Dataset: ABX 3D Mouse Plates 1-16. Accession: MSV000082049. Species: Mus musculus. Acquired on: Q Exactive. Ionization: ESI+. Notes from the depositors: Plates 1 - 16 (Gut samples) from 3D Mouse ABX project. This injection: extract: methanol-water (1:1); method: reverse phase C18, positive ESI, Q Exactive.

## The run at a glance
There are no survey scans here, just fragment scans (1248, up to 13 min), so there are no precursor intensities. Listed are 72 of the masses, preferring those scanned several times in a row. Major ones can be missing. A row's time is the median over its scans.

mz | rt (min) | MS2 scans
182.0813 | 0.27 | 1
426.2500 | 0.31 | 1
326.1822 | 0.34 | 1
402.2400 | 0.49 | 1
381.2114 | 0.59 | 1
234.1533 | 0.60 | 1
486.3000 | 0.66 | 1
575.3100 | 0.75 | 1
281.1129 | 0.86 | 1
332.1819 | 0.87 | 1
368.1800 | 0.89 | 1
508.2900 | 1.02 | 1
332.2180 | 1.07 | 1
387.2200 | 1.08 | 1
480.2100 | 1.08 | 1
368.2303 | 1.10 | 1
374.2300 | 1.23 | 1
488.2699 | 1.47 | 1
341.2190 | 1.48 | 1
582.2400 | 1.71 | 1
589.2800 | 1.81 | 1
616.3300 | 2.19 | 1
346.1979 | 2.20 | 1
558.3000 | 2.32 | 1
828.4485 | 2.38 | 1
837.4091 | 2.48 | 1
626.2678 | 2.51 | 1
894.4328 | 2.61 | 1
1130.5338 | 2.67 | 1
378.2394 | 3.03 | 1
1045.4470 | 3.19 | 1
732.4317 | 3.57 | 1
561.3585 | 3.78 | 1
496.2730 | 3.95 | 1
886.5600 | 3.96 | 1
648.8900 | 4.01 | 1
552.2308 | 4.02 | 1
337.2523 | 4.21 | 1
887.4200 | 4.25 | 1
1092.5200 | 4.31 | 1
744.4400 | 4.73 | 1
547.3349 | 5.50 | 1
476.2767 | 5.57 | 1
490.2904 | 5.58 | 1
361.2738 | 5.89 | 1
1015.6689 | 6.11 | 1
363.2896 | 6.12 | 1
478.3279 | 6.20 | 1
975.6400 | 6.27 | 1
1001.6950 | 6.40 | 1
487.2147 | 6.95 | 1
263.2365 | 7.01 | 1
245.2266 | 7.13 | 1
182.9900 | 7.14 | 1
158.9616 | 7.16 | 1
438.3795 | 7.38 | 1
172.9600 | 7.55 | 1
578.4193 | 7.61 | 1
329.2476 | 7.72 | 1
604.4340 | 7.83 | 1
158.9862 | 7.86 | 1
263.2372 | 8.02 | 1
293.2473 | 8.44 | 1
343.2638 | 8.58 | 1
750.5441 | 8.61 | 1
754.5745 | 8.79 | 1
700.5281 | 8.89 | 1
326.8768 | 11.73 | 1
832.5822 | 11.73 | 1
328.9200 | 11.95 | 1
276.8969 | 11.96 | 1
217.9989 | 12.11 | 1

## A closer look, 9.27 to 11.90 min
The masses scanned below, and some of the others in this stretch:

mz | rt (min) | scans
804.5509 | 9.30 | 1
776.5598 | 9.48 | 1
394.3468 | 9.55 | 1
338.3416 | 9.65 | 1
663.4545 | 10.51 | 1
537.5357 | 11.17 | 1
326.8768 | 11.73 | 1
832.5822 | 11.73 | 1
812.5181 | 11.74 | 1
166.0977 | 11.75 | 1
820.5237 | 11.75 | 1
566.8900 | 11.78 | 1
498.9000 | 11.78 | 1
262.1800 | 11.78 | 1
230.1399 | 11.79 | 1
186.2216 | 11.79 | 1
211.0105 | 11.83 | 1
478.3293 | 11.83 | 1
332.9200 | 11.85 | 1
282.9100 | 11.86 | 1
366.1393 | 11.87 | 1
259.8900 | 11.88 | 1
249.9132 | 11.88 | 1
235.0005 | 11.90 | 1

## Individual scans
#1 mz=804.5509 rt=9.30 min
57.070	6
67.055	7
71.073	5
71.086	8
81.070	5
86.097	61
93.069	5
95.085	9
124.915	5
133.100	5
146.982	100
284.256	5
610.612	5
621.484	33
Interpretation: Likely formula C44H80NO8P ([M+Na]+, ion C44H80NNaO8P+). Confidence 0.91.
Fragment ions:
- 57.070 C4H9+
- 67.055 C5H7+
- 71.086 C5H11+
- 81.070 C6H9+
- 86.097 C5H12N+
- 93.069 C7H9+
- 95.085 C7H11+
- 133.100 C10H13+
- 146.982 C2H5NaO4P+

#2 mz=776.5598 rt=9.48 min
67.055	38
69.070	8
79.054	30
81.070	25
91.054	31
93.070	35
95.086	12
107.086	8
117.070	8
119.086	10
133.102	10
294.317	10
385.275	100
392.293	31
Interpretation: Ion formula C45H79NO7P+; adduct and structure open. Confidence 0.99. Likely class: Glycerophospholipids.
Fragment ions:
- 67.055 C5H7+
- 69.070 C5H9+
- 79.054 C6H7+
- 81.070 C6H9+
- 91.054 C7H7+
- 93.070 C7H9+
- 95.086 C7H11+
- 107.086 C8H11+
- 117.070 C9H9+
- 119.086 C9H11+
- 133.102 C10H13+
- 294.317 C20H40N+
- 385.275 C25H37O3+
- 392.293 C20H43NO4P+

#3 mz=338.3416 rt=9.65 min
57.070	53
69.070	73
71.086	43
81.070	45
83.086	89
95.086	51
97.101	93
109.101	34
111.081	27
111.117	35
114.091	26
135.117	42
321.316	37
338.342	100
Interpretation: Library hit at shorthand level: FA 22:1 amide | C22H43NO | [M+H]+. Compound class: fatty acid amide.
Fragment ions:
- 57.070 C4H9+
- 69.070 C5H9+
- 71.086 C5H11+
- 81.070 C6H9+
- 83.086 C6H11+
- 95.086 C7H11+
- 97.101 C7H13+
- 109.101 C8H13+
- 111.081 C7H11O+
- 111.117 C8H15+
- 114.091 C6H12NO+
- 135.117 C10H15+
- 321.316 C22H41O+ loss of NH3
- 338.342 precursor

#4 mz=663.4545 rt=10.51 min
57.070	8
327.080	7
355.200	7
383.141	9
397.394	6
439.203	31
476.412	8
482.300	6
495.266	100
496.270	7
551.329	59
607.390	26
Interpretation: [M+H]+, C42H63O4P, CC(C)(C)c1ccc(OP(=O)(Oc2ccc(C(C)(C)C)cc2C(C)(C)C)Oc2ccc(C(C)(C)C)cc2C(C)(C)C)c(C(C)(C)C)c1, Tris(2,4-di-tert-butylphenyl)phosphate [level 2].
Fragment ions:
- 383.141 C22H24O4P+
- 439.203 C26H32O4P+
- 495.266 C30H40O4P+ loss of C12H24
- 551.329 C34H48O4P+ loss of C8H16
- 607.390 C38H56O4P+ loss of C4H8

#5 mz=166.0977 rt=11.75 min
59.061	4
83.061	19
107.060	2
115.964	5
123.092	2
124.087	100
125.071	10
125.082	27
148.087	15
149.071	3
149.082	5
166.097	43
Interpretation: Likely formula C8H11N3O ([M+H]+, ion C8H12N3O+). Confidence 0.88.
Chance of each structure for C8H11N3O [M+H]+:
- N-(2,5-dimethylpyrimidin-4-yl)acetamide, CC(=O)Nc1nc(C)ncc1C (in silico): 9%
- CC(=O)Nc1cnc(C)nc1C (in silico): 4%
- CC(=O)Nc1nc(C)cnc1C (in silico): 4%
- none of these: 83%
Fragment ions:
- 83.061 C4H7N2+ loss of C4H5NO
- 124.087 C6H10N3+ loss of C2H2O
- 125.071 C6H9N2O+ loss of C2H3N
- 148.087 C8H10N3+ loss of H2O
- 166.097 precursor

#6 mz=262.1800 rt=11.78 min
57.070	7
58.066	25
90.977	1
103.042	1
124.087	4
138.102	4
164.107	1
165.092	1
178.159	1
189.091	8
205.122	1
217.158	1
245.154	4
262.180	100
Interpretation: Ion formula C16H24NO2+; adduct and structure open. Confidence 1.00.
Fragment ions:
- 57.070 C4H9+
- 58.066 C3H8N+
- 164.107 C10H14NO+ loss of C6H10O
- 165.092 C10H13O2+ loss of C6H11N
- 178.159 C12H20N+ loss of C4H4O2
- 189.091 C12H13O2+ loss of C4H11N
- 205.122 C13H17O2+ loss of C3H7N
- 245.154 C16H21O2+ loss of NH3
- 262.180 precursor

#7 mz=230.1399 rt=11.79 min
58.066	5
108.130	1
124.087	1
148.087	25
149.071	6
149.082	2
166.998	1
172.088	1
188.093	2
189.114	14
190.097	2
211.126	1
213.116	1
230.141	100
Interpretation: Ion formula C12H16N5+; adduct and structure open. Confidence 1.00.
Fragment ions:
- 58.066 C3H8N+ loss of C9H8N4
- 124.087 C6H10N3+ loss of C6H6N2
- 148.087 C8H10N3+ loss of C4H6N2
- 149.082 C7H9N4+ loss of C5H7N
- 172.088 C10H10N3+ loss of C2H6N2
- 188.093 C9H10N5+ loss of C3H6
- 189.114 C10H13N4+ loss of C2H3N
- 230.141 precursor

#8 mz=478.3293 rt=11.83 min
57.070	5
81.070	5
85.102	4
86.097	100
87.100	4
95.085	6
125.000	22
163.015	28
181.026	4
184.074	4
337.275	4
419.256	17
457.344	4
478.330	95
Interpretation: Lipid LPC 16:0 (C24H50NO7P, [M+H-H2O]+); chains and positions are not fixed. Confidence 0.94.
Fragment ions:
- 57.070 C4H9+
- 81.070 C6H9+
- 85.102 C6H13+
- 86.097 C5H12N+
- 95.085 C7H11+
- 125.000 C2H6O4P+
- 163.015 C5H8O4P+
- 181.026 C5H10O5P+
- 184.074 C5H15NO4P+
- 337.275 C21H37O3+
- 419.256 C21H40O6P+ loss of C3H9N
- 478.330 precursor

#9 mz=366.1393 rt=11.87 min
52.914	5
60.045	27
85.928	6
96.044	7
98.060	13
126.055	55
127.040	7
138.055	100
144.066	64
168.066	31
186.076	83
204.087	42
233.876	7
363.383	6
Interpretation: Ion formula C14H24NO10+; adduct and structure open. Confidence 1.00. Likely class: Organooxygen compounds.
Fragment ions:
- 60.045 C2H6NO+
- 96.044 C5H6NO+
- 98.060 C5H8NO+
- 126.055 C6H8NO2+
- 127.040 C6H7O3+
- 138.055 C7H8NO2+
- 144.066 C6H10NO3+
- 168.066 C8H10NO3+ loss of C6H14O7
- 186.076 C8H12NO4+ loss of C6H12O6
- 204.087 C8H14NO5+ loss of C6H10O5

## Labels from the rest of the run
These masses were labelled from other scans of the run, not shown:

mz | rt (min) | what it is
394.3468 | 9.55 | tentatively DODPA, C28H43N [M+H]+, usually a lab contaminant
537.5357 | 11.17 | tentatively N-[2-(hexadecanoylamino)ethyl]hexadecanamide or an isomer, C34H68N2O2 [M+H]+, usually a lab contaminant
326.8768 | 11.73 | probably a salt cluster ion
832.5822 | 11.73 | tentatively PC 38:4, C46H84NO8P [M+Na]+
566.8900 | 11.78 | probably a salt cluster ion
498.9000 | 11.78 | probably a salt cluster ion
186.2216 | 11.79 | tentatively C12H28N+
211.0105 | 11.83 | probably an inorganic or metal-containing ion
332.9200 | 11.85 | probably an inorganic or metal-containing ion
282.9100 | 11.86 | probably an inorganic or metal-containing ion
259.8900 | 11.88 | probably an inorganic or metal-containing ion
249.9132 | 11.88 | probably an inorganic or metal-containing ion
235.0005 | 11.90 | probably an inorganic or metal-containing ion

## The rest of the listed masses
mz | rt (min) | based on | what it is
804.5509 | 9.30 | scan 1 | probably C44H80NO8P [M+Na]+
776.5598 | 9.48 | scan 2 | C45H79NO7P+
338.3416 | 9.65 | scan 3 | putatively FA 22:1 amide, C22H43NO [M+H]+, usually a lab contaminant
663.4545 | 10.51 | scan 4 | putatively Tris(2,4-di-tert-butylphenyl)phosphate, C42H63O4P [M+H]+, usually a lab contaminant
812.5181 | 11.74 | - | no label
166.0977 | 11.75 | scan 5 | probably C8H11N3O [M+H]+
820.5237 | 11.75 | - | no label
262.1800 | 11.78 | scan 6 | C16H24NO2+
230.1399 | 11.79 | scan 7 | C12H16N5+
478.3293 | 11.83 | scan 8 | LPC 16:0, C24H50NO7P [M+H-H2O]+
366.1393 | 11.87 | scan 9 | C14H24NO10+